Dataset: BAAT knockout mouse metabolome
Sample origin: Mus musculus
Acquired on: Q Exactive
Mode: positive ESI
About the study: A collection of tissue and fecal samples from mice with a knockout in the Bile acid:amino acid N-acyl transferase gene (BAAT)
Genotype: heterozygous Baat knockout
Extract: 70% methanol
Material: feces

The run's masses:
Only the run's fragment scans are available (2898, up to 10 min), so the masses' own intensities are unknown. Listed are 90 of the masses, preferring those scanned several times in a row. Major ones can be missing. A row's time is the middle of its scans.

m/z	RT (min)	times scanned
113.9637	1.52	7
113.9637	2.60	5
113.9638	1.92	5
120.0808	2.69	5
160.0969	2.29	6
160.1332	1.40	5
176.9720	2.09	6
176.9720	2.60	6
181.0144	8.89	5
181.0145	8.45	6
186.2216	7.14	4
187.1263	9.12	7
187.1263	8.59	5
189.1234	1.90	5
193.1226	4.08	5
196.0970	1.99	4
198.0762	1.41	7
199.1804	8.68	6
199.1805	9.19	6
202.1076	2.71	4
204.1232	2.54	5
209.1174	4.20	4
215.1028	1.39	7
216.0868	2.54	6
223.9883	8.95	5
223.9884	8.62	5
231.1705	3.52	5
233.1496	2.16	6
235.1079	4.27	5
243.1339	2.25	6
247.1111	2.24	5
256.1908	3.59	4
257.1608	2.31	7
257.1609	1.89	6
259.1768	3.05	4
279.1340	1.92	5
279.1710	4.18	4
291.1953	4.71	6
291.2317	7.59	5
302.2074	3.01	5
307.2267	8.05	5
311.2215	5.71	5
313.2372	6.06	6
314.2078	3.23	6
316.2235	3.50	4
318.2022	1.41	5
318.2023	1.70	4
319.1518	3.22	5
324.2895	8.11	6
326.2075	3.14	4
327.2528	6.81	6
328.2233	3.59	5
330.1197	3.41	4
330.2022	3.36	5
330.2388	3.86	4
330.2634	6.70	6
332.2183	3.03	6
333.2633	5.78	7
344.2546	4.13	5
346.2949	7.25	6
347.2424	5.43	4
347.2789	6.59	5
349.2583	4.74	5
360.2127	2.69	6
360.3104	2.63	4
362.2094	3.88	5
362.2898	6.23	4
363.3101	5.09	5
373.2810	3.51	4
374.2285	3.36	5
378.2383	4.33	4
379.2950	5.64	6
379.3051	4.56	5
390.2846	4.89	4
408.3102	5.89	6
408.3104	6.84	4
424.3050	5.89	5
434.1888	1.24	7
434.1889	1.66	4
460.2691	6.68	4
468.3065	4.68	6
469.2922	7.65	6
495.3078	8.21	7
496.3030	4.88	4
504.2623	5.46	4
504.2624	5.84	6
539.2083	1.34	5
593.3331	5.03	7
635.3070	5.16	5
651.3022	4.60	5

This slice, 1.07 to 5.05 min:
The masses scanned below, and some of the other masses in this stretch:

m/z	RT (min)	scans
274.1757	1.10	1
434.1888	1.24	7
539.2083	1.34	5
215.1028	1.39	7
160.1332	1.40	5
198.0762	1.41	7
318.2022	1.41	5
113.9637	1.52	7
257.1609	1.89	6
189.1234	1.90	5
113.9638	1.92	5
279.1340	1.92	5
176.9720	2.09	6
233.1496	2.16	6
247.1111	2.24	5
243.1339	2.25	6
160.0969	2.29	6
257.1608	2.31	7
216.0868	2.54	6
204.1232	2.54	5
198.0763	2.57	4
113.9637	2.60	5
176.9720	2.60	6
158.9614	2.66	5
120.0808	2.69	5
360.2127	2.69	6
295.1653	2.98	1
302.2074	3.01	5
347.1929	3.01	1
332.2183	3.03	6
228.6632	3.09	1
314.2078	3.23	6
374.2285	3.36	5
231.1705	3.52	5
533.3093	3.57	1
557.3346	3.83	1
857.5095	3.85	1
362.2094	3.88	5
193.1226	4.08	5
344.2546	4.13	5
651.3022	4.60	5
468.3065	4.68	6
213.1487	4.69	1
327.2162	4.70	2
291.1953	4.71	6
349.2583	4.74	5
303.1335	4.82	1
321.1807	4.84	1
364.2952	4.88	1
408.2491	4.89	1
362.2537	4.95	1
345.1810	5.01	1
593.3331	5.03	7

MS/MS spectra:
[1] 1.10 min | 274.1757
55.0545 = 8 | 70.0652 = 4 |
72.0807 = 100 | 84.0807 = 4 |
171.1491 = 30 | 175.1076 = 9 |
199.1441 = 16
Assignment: Tentatively Val-Val-Gly, CC(C)C(N)C(=O)NC(C(=O)NCC(=O)O)C(C)C or a related isomer (C12H23N3O4, [M+H]+). (p = 0.60).
Annotated peaks:
m/z 55.0545 C4H7+
m/z 70.0652 C4H8N+
m/z 72.0807 C4H10N+
m/z 84.0807 C5H10N+ (loss of C7H14N2O4)
m/z 171.1491 C9H19N2O+ (loss of C3H5NO3)
m/z 175.1076 C7H15N2O3+ (loss of C5H9NO)
m/z 199.1441 C10H19N2O2+ (loss of C2H5NO2)

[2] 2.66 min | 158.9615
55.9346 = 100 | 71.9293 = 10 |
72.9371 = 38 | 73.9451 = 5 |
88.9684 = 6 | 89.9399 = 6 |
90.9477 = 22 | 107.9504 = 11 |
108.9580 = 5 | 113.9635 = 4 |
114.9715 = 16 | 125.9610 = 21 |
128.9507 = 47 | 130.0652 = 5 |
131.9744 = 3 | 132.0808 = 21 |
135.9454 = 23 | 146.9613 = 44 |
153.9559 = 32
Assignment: Likely salt cluster ion. (p = 0.80)

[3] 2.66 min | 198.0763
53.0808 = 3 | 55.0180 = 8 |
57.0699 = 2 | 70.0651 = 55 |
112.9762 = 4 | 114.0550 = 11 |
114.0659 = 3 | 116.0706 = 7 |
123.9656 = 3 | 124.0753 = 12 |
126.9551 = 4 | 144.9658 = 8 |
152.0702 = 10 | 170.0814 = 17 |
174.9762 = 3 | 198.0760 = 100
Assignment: [M+H-H2O]+ of C9H13NO5; best candidate, uncertain: Succinyl-L-proline, O=C(O)CCC(=O)N1CCCC1C(=O)O. (p = 0.64). Class: Carboxylic acids and derivatives.
Annotated peaks:
m/z 55.0180 C3H3O+ (loss of C6H9NO3)
m/z 57.0699 C4H9+ (loss of C5H3NO4)
m/z 70.0651 C4H8N+ (loss of C5H4O4)
m/z 114.0550 C5H8NO2+ (loss of C4H4O2)
m/z 116.0706 C5H10NO2+ (loss of C4H2O2)
m/z 124.0753 C7H10NO+ (loss of C2H2O3)
m/z 152.0702 C8H10NO2+ (loss of CH2O2)
m/z 170.0814 C8H12NO3+ (loss of CO)
m/z 198.0760 C9H12NO4+ precursor
Structure candidates for C9H13NO5 [M+H-H2O]+, most likely first:
64% Succinyl-L-proline, O=C(O)CCC(=O)N1CCCC1C(=O)O
36% not listed

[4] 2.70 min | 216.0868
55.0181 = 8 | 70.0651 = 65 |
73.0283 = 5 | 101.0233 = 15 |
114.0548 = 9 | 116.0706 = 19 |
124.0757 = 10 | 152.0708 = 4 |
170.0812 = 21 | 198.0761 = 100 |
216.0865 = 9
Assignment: Comes out with scan 3, and together they fit one molecule, C9H13NO5, as [M+H-H2O]+ there and [M+H]+ here. [M+H]+ of C9H13NO5, probably Succinyl-L-proline, O=C(O)CCC(=O)N1CCCC1C(=O)O. (p = 0.78). Class: Carboxylic acids and derivatives.
Annotated peaks:
m/z 55.0181 C3H3O+ (loss of C6H11NO4)
m/z 70.0651 C4H8N+ pyrrolinium (proline/pyrrolidine immonium)
m/z 73.0283 C3H5O2+ (loss of C6H9NO3)
m/z 101.0233 C4H5O3+ (piece *C(=O)CCC(=O)O)
m/z 114.0548 C5H8NO2+ (piece *N1CCCC1C(=O)O)
m/z 116.0706 C5H10NO2+ (piece *N1CCCC1C(=O)O)
m/z 124.0757 C7H10NO+ (loss of C2H4O4)
m/z 152.0708 C8H10NO2+ (loss of CH2O2 + H2O)
m/z 170.0812 C8H12NO3+ (loss of CH2O2)
m/z 198.0761 C9H12NO4+ (loss of H2O)
m/z 216.0865 C9H14NO5+ precursor
Structure candidates for C9H13NO5 [M+H]+, most likely first:
78% Succinyl-L-proline, O=C(O)CCC(=O)N1CCCC1C(=O)O
22% not listed

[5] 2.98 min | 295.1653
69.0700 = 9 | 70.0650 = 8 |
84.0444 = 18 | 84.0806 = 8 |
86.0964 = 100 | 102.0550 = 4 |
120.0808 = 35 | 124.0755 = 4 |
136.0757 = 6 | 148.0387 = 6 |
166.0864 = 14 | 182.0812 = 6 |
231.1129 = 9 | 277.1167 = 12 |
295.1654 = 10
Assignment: Tentatively H-Leu-Tyr-OH, CC(C)CC(N)C(=O)NC(Cc1ccc(O)cc1)C(=O)O or a related isomer (C15H22N2O4, [M+H]+). (p = 0.54). Class: Carboxylic acids and derivatives.
Annotated peaks:
m/z 69.0700 C5H9+
m/z 70.0650 C4H8N+
m/z 84.0444 C4H6NO+
m/z 84.0806 C5H10N+
m/z 86.0964 C5H12N+
m/z 120.0808 C8H10N+ (loss of C7H13NO4)
m/z 124.0755 C7H10NO+ (loss of C8H13NO3)
m/z 136.0757 C8H10NO+ (loss of C7H13NO3)
m/z 148.0387 C8H6NO2+ (loss of C7H17NO2)
m/z 166.0864 C9H12NO2+ (loss of C6H11NO2)
m/z 182.0812 C9H12NO3+ (loss of C6H11NO)
m/z 231.1129 C13H15N2O2+
m/z 295.1654 C15H23N2O4+ precursor

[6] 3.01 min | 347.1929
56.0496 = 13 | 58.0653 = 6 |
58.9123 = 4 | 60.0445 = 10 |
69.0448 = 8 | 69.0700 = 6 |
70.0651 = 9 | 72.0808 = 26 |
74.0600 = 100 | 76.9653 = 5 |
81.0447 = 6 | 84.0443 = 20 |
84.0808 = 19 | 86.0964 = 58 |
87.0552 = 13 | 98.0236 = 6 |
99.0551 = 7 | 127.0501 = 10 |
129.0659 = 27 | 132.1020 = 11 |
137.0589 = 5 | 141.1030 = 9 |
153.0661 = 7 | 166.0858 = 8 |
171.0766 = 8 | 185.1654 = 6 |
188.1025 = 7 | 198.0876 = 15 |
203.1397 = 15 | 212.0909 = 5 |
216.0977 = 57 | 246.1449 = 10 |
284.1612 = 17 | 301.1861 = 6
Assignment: Tentatively Thr-Asn-Ile, CCC(C)C(NC(=O)C(CC(N)=O)NC(=O)C(N)C(C)O)C(=O)O or a related isomer (C14H26N4O6, [M+H]+). (p = 0.52).
Annotated peaks:
m/z 56.0496 C3H6N+
m/z 58.0653 C3H8N+
m/z 60.0445 C2H6NO+
m/z 69.0448 C3H5N2+
m/z 69.0700 C5H9+
m/z 70.0651 C4H8N+
m/z 72.0808 C4H10N+
m/z 74.0600 C3H8NO+
m/z 81.0447 C4H5N2+
m/z 84.0443 C4H6NO+
m/z 84.0808 C5H10N+
m/z 86.0964 C5H12N+
m/z 87.0552 C3H7N2O+
m/z 98.0236 C4H4NO2+
m/z 99.0551 C4H7N2O+
m/z 127.0501 C5H7N2O2+
m/z 129.0659 C5H9N2O2+
m/z 132.1020 C6H14NO2+
m/z 137.0589 C8H9O2+
m/z 141.1030 C7H13N2O+
m/z 153.0661 C7H9N2O2+ (loss of C7H18N2O4)
m/z 166.0858 C9H12NO2+ (loss of C5H15N3O4)
m/z 171.0766 C7H11N2O3+ (loss of C7H16N2O3)
m/z 185.1654 C10H21N2O+ (loss of C4H6N2O5)
m/z 188.1025 C7H14N3O3+ (loss of C7H13NO3)
m/z 198.0876 C8H12N3O3+ (loss of C6H15NO3)
m/z 203.1397 C9H19N2O3+ (loss of C5H8N2O3)
m/z 212.0909 C10H14NO4+ (loss of C4H13N3O2)
m/z 216.0977 C8H14N3O4+ (loss of C6H13NO2)
m/z 246.1449 C10H20N3O4+ (loss of C4H7NO2)
m/z 284.1612 C13H22N3O4+ (loss of CH5NO2)
m/z 301.1861 C13H25N4O4+ (loss of CH2O2)
Structure candidates for C14H26N4O6 [M+H]+, most likely first:
39% Thr-Asn-Ile, CCC(C)C(NC(=O)C(CC(N)=O)NC(=O)C(N)C(C)O)C(=O)O
9% Thr-Asn-Leu, CC(C)CC(NC(=O)C(CC(N)=O)NC(=O)C(N)C(C)O)C(=O)O
52% not listed

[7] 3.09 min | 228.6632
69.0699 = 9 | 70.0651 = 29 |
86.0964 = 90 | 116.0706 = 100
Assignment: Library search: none. No formula scored well.

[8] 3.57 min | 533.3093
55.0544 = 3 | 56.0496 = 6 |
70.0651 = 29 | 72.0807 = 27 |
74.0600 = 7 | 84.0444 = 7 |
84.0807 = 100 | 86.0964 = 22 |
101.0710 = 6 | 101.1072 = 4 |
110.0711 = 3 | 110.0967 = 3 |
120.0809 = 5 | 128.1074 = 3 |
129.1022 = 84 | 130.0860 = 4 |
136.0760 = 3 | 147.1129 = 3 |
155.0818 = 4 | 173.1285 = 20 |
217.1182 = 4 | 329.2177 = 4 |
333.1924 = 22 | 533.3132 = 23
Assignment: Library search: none. No formula scored well. Fragments with one fitting formula: 173.1285 C8H17N2O2+, 129.1022 C6H13N2O+, 120.0809 C8H10N+, 101.0710 C4H9N2O+, 86.0964 C5H12N+, 84.0807 C5H10N+, 84.0444 C4H6NO+, 74.0600 C3H8NO+, 72.0807 C4H10N+, 70.0651 C4H8N+, 56.0496 C3H6N+.

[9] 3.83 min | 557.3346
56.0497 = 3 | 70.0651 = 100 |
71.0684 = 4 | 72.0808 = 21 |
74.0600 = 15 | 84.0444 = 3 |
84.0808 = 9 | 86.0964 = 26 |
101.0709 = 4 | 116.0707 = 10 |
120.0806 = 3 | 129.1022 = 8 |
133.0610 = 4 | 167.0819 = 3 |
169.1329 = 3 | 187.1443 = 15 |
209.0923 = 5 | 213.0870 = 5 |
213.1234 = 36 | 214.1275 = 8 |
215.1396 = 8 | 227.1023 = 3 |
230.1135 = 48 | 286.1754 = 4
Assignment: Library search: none. No formula scored well. Fragments with one fitting formula: 129.1022 C6H13N2O+, 116.0707 C5H10NO2+, 86.0964 C5H12N+, 84.0808 C5H10N+, 74.0600 C3H8NO+, 72.0808 C4H10N+, 70.0651 C4H8N+.

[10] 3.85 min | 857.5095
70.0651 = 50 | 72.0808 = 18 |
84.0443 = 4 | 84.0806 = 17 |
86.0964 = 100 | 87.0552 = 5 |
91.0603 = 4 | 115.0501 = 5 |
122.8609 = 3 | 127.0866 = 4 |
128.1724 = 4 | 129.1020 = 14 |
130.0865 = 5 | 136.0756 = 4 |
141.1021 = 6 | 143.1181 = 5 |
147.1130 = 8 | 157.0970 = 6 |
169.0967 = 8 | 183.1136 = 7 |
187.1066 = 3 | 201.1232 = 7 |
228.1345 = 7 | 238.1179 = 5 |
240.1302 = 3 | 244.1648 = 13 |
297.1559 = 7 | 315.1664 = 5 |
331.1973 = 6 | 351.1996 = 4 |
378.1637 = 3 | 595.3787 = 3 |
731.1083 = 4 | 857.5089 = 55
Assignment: Tentative composition C38H69N10O12+. Another ion of the same compound would help confirm this. (p = 0.50).
Annotated peaks:
m/z 70.0651 C4H8N+
m/z 72.0808 C4H10N+
m/z 84.0443 C4H6NO+
m/z 84.0806 C5H10N+
m/z 86.0964 C5H12N+
m/z 87.0552 C3H7N2O+
m/z 115.0501 C4H7N2O2+
m/z 129.1020 C6H13N2O+
m/z 130.0865 C6H12NO2+
m/z 141.1021 C7H13N2O+
m/z 143.1181 C7H15N2O+
m/z 147.1130 C6H15N2O2+
m/z 157.0970 C7H13N2O2+
m/z 169.0967 C8H13N2O2+
m/z 183.1136 C9H15N2O2+
m/z 201.1232 C9H17N2O3+
m/z 228.1345 C10H18N3O3+
m/z 238.1179 C11H16N3O3+
m/z 244.1648 C11H22N3O3+
m/z 331.1973 C14H27N4O5+
m/z 857.5089 C38H69N10O12+ precursor

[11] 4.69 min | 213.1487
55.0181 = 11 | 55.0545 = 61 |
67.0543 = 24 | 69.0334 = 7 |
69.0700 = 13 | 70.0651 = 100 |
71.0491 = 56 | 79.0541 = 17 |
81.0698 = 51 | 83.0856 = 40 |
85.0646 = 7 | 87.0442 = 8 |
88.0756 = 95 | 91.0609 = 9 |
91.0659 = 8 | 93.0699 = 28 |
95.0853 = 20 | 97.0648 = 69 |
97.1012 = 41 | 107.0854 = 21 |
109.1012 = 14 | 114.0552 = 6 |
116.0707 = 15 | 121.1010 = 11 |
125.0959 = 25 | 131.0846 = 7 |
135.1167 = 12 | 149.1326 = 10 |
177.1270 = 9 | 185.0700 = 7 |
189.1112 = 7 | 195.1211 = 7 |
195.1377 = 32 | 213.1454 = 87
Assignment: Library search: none. No formula scored well. Mass differences fit H2O to 195.1377, CH2O2 + H2O to 149.1326. Fragments with one fitting formula: 149.1326 C11H17+, 135.1167 C10H15+, 125.0959 C8H13O+, 121.1010 C9H13+, 109.1012 C8H13+, 107.0854 C8H11+, 97.1012 C7H13+, 97.0648 C6H9O+, 95.0853 C7H11+, 93.0699 C7H9+, 87.0442 C4H7O2+, 85.0646 C5H9O+, 83.0856 C6H11+, 81.0698 C6H9+, 79.0541 C6H7+, 71.0491 C4H7O+, 69.0700 C5H9+, 69.0334 C4H5O+, 67.0543 C5H7+, 55.0545 C4H7+, 55.0181 C3H3O+.

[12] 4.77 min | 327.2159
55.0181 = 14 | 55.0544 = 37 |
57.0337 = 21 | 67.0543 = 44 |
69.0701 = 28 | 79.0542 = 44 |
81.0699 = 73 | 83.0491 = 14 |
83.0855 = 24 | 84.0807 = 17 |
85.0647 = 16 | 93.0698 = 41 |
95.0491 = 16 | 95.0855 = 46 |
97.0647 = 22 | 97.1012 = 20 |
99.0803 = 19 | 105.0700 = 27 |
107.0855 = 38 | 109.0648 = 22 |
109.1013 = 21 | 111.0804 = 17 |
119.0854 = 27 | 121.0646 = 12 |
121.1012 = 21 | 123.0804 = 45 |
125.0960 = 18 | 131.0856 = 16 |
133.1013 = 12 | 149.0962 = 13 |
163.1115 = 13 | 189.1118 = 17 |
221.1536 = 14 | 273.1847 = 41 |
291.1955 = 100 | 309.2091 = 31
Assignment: Level 4: C18H31O5+.
Annotated peaks:
m/z 55.0181 C3H3O+
m/z 55.0544 C4H7+
m/z 57.0337 C3H5O+
m/z 67.0543 C5H7+
m/z 69.0701 C5H9+
m/z 79.0542 C6H7+
m/z 81.0699 C6H9+
m/z 83.0491 C5H7O+
m/z 83.0855 C6H11+
m/z 85.0647 C5H9O+
m/z 93.0698 C7H9+
m/z 95.0491 C6H7O+
m/z 95.0855 C7H11+
m/z 97.0647 C6H9O+
m/z 97.1012 C7H13+
m/z 99.0803 C6H11O+
m/z 105.0700 C8H9+
m/z 107.0855 C8H11+
m/z 109.0648 C7H9O+
m/z 109.1013 C8H13+
m/z 111.0804 C7H11O+
m/z 119.0854 C9H11+
m/z 121.0646 C8H9O+
m/z 121.1012 C9H13+
m/z 123.0804 C8H11O+
m/z 125.0960 C8H13O+
m/z 131.0856 C10H11+
m/z 133.1013 C10H13+ (loss of C8H18O5)
m/z 149.0962 C10H13O+ (loss of C8H18O4)
m/z 163.1115 C11H15O+ (loss of C7H16O4)
m/z 189.1118 C9H17O4+ (loss of C9H14O)
m/z 221.1536 C14H21O2+ (loss of C4H10O3)
m/z 273.1847 C18H25O2+ (loss of 3 H2O)
m/z 291.1955 C18H27O3+ (loss of 2 H2O)

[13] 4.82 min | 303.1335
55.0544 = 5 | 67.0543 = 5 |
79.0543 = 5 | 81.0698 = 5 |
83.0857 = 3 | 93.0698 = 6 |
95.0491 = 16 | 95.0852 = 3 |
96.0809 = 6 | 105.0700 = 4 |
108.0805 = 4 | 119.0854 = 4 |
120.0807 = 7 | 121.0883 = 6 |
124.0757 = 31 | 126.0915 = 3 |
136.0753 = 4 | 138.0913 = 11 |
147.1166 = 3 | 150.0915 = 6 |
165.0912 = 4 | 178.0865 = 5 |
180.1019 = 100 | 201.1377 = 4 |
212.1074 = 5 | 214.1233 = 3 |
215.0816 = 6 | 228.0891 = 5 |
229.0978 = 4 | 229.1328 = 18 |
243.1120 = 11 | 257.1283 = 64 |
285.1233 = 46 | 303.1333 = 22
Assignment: C16H19N2O4+; most likely C16H18N2O4 as [M+H]+. No structure assigned. (p = 0.86).
Annotated peaks:
m/z 55.0544 C4H7+
m/z 67.0543 C5H7+
m/z 79.0543 C6H7+
m/z 81.0698 C6H9+
m/z 93.0698 C7H9+
m/z 95.0491 C6H7O+
m/z 96.0809 C6H10N+
m/z 105.0700 C8H9+ (loss of C8H10N2O4)
m/z 120.0807 C8H10N+ (loss of C8H9NO4)
m/z 124.0757 C7H10NO+ (loss of C9H9NO3)
m/z 136.0753 C8H10NO+ (loss of C8H9NO3)
m/z 138.0913 C8H12NO+ (loss of C8H7NO3)
m/z 150.0915 C9H12NO+ (loss of C7H7NO3)
m/z 178.0865 C10H12NO2+ (loss of C6H7NO2)
m/z 180.1019 C10H14NO2+ (loss of C6H5NO2)
m/z 212.1074 C14H14NO+ (loss of C2H5NO3)
m/z 215.0816 C12H11N2O2+ (loss of C4H8O2)
m/z 229.0978 C13H13N2O2+ (loss of C3H6O2)
m/z 229.1328 C14H17N2O+ (loss of C2H2O3)
m/z 243.1120 C14H15N2O2+ (loss of C2H4O2)
m/z 257.1283 C15H17N2O2+ (loss of CH2O2)
m/z 285.1233 C16H17N2O3+ (loss of H2O)
m/z 303.1333 C16H19N2O4+ precursor

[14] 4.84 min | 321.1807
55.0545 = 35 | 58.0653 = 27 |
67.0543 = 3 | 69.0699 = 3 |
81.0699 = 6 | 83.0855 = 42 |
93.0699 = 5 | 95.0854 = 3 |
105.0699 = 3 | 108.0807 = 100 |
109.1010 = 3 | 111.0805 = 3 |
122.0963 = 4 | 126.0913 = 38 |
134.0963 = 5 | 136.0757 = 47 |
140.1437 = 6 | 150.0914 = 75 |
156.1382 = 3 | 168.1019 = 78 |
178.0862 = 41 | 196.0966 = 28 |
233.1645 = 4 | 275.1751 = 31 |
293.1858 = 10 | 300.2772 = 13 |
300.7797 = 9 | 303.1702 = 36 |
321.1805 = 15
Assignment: C17H25N2O4+; most likely C17H24N2O4 as [M+H]+. No structure assigned. (p = 0.89).
Annotated peaks:
m/z 55.0545 C4H7+
m/z 58.0653 C3H8N+
m/z 81.0699 C6H9+
m/z 83.0855 C6H11+
m/z 93.0699 C7H9+
m/z 108.0807 C7H10N+
m/z 122.0963 C8H12N+ (loss of C9H13NO4)
m/z 126.0913 C7H12NO+ (loss of C10H13NO3)
m/z 134.0963 C9H12N+ (loss of C8H13NO4)
m/z 136.0757 C8H10NO+ (loss of C9H15NO3)
m/z 140.1437 C9H18N+ (loss of C8H7NO4)
m/z 150.0914 C9H12NO+ (loss of C8H13NO3)
m/z 168.1019 C9H14NO2+ (loss of C8H11NO2)
m/z 178.0862 C10H12NO2+ (loss of C7H13NO2)
m/z 196.0966 C10H14NO3+ (loss of C7H11NO)
m/z 233.1645 C14H21N2O+ (loss of C3H4O3)
m/z 275.1751 C16H23N2O2+ (loss of CH2O2)
m/z 293.1858 C16H25N2O3+ (loss of CO)
m/z 303.1702 C17H23N2O3+ (loss of H2O)
m/z 321.1805 C17H25N2O4+ precursor

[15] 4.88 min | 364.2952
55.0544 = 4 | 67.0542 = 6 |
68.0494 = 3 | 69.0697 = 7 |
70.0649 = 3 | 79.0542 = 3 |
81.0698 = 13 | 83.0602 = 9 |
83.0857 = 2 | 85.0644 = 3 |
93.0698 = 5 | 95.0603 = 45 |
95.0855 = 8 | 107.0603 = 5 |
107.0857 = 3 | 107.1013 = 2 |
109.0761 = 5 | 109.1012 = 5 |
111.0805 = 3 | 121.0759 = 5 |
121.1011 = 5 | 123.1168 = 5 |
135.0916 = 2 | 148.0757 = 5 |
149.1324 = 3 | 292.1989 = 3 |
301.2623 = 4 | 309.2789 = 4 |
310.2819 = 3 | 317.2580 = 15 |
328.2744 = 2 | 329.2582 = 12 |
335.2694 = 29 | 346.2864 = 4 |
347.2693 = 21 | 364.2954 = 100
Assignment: Composition C21H38N3O2+; not identified further. (p = 0.97).
Annotated peaks:
m/z 55.0544 C4H7+
m/z 67.0542 C5H7+
m/z 68.0494 C4H6N+
m/z 69.0697 C5H9+
m/z 70.0649 C4H8N+
m/z 79.0542 C6H7+
m/z 81.0698 C6H9+
m/z 83.0602 C4H7N2+
m/z 83.0857 C6H11+
m/z 93.0698 C7H9+
m/z 95.0603 C5H7N2+
m/z 95.0855 C7H11+
m/z 107.0603 C6H7N2+
m/z 107.0857 C8H11+
m/z 109.0761 C6H9N2+
m/z 109.1012 C8H13+
m/z 111.0805 C7H11O+
m/z 121.0759 C7H9N2+
m/z 121.1011 C9H13+
m/z 123.1168 C9H15+
m/z 135.0916 C8H11N2+
m/z 148.0757 C9H10NO+
m/z 149.1324 C11H17+
m/z 309.2789 C20H37O2+ (loss of CHN3)
m/z 317.2580 C20H33N2O+ (loss of CH5NO)
m/z 328.2744 C21H34N3+ (loss of 2 H2O)
m/z 329.2582 C21H33N2O+ (loss of H2O + NH3)
m/z 335.2694 C20H35N2O2+ (loss of CH3N)
m/z 346.2864 C21H36N3O+ (loss of H2O)
m/z 347.2693 C21H35N2O2+ (loss of NH3)
m/z 364.2954 C21H38N3O2+ precursor

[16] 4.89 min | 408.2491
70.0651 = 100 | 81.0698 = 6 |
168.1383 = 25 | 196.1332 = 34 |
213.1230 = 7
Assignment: C21H34N3O5+; most likely C21H33N3O5 as [M+H]+. No structure assigned. (p = 0.99).
Annotated peaks:
m/z 70.0651 C4H8N+
m/z 81.0698 C6H9+
m/z 168.1383 C10H18NO+
m/z 196.1332 C11H18NO2+
m/z 213.1230 C10H17N2O3+ (loss of C11H17NO2)
Structure candidates for C21H33N3O5 [M+H]+, most likely first:
20% CC(C)CCC(=O)N1CCCC1C(=O)N1CCCC1C(=O)N1CCCC1C(=O)O (in silico)
80% not listed

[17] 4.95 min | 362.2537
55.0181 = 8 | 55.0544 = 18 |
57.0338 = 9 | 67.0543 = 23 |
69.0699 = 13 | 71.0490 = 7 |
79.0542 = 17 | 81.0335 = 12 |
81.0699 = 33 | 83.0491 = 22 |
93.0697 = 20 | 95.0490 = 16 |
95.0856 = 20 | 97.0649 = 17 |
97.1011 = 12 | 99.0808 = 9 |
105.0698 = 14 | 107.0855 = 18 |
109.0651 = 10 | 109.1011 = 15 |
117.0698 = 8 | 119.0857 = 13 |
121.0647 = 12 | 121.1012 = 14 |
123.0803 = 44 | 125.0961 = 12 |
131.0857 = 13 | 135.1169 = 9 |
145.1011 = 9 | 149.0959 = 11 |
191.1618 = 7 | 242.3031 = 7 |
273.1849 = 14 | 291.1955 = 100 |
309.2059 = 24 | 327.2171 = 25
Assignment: Composition C18H36NO6+; not identified further. (p = 1.00).
Annotated peaks:
m/z 55.0181 C3H3O+
m/z 55.0544 C4H7+
m/z 57.0338 C3H5O+
m/z 67.0543 C5H7+
m/z 69.0699 C5H9+
m/z 71.0490 C4H7O+
m/z 79.0542 C6H7+
m/z 81.0335 C5H5O+
m/z 81.0699 C6H9+
m/z 83.0491 C5H7O+
m/z 93.0697 C7H9+
m/z 95.0490 C6H7O+
m/z 95.0856 C7H11+
m/z 97.0649 C6H9O+
m/z 97.1011 C7H13+
m/z 99.0808 C6H11O+
m/z 105.0698 C8H9+
m/z 107.0855 C8H11+
m/z 109.0651 C7H9O+
m/z 109.1011 C8H13+
m/z 117.0698 C9H9+
m/z 119.0857 C9H11+
m/z 121.0647 C8H9O+
m/z 121.1012 C9H13+
m/z 123.0803 C8H11O+
m/z 125.0961 C8H13O+
m/z 131.0857 C10H11+
m/z 135.1169 C10H15+
m/z 145.1011 C11H13+
m/z 149.0959 C10H13O+
m/z 273.1849 C18H25O2+
m/z 291.1955 C18H27O3+
m/z 309.2059 C18H29O4+ (loss of 2 H2O + NH3)
m/z 327.2171 C18H31O5+ (loss of H2O + NH3)

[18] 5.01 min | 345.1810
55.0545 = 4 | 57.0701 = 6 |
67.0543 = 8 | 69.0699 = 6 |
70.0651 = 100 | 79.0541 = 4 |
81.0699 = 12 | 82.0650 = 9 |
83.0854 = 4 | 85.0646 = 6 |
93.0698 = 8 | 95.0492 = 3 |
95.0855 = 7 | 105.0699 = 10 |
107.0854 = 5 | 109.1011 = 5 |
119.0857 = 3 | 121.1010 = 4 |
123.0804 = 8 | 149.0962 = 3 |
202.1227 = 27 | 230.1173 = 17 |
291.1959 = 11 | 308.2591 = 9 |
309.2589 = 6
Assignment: C19H25N2O4+; most likely C19H24N2O4 as [M+H]+. No structure assigned. (p = 0.90).
Annotated peaks:
m/z 55.0545 C4H7+
m/z 57.0701 C4H9+
m/z 67.0543 C5H7+
m/z 69.0699 C5H9+
m/z 70.0651 C4H8N+
m/z 79.0541 C6H7+
m/z 81.0699 C6H9+
m/z 82.0650 C5H8N+
m/z 83.0854 C6H11+
m/z 85.0646 C5H9O+
m/z 93.0698 C7H9+
m/z 95.0855 C7H11+
m/z 105.0699 C8H9+
m/z 107.0854 C8H11+
m/z 109.1011 C8H13+
m/z 121.1010 C9H13+
m/z 123.0804 C8H11O+
m/z 202.1227 C13H16NO+ (loss of C6H9NO3)
m/z 230.1173 C14H16NO2+ (loss of C5H9NO2)
Structure candidates for C19H24N2O4 [M+H]+, most likely first:
15% O=C(O)C1CCCN1C(=O)C1CCCN1C(=O)CCc1ccccc1 (in silico)
85% not listed

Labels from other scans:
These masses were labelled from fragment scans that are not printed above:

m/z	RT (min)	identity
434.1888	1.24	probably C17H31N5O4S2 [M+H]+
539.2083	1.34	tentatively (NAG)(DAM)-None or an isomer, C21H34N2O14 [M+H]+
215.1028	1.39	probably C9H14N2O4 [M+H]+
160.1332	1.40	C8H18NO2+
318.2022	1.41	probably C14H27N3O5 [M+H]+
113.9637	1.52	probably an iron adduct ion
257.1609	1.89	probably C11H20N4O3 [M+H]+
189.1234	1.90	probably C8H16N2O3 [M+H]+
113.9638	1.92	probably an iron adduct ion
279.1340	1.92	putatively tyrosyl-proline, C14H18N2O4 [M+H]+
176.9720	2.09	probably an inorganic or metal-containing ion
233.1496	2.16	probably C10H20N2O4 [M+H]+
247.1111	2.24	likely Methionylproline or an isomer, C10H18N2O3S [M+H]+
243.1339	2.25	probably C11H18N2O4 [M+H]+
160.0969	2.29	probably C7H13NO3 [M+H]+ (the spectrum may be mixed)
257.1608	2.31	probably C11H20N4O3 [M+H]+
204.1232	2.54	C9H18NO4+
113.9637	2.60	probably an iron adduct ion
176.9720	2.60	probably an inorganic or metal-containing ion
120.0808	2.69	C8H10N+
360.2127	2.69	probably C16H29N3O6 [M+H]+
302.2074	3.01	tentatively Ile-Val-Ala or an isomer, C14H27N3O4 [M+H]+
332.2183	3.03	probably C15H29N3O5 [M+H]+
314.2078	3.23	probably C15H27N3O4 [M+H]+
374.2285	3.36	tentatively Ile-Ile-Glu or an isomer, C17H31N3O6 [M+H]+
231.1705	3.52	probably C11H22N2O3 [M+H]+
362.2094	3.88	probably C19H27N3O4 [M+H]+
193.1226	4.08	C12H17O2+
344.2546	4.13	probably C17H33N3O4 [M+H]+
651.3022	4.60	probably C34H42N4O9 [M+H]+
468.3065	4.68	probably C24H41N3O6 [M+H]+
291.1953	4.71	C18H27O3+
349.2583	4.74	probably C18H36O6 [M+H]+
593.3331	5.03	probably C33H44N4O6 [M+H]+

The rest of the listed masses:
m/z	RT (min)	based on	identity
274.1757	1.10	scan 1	tentatively Val-Val-Gly or an isomer, C12H23N3O4 [M+H]+
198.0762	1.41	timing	probably [M+H-NH3]+ of the molecule that gives 215.1028 (C9H14N2O4)
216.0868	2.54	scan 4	likely Succinyl-L-proline, C9H13NO5 [M+H]+
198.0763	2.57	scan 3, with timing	probably [M+H-H2O]+ of the molecule that gives 216.0868 (likely Succinyl-L-proline)
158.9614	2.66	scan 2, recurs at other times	probably a salt cluster ion (perhaps background, or a peak's tail)
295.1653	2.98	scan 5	tentatively H-Leu-Tyr-OH or an isomer, C15H22N2O4 [M+H]+
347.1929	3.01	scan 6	tentatively Thr-Asn-Ile or an isomer, C14H26N4O6 [M+H]+
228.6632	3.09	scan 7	not assigned
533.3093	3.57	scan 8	not assigned
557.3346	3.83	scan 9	not assigned
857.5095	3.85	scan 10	tentatively C38H69N10O12+
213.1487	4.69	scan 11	not assigned
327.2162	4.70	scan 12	C18H31O5+
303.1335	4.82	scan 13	probably C16H18N2O4 [M+H]+
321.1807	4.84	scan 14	probably C17H24N2O4 [M+H]+
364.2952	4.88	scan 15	C21H38N3O2+
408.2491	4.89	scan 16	probably C21H33N3O5 [M+H]+
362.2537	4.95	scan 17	C18H36NO6+
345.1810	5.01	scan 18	probably C19H24N2O4 [M+H]+

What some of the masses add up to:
- At 1.39 min, 2 masses probably come from one molecule, C9H14N2O4: 215.1028 [M+H]+ and 198.0762 [M+H-NH3]+.
- At 2.54 min, 2 masses probably come from one molecule, likely Succinyl-L-proline (C9H13NO5): 216.0868 [M+H]+ and 198.0763 [M+H-H2O]+.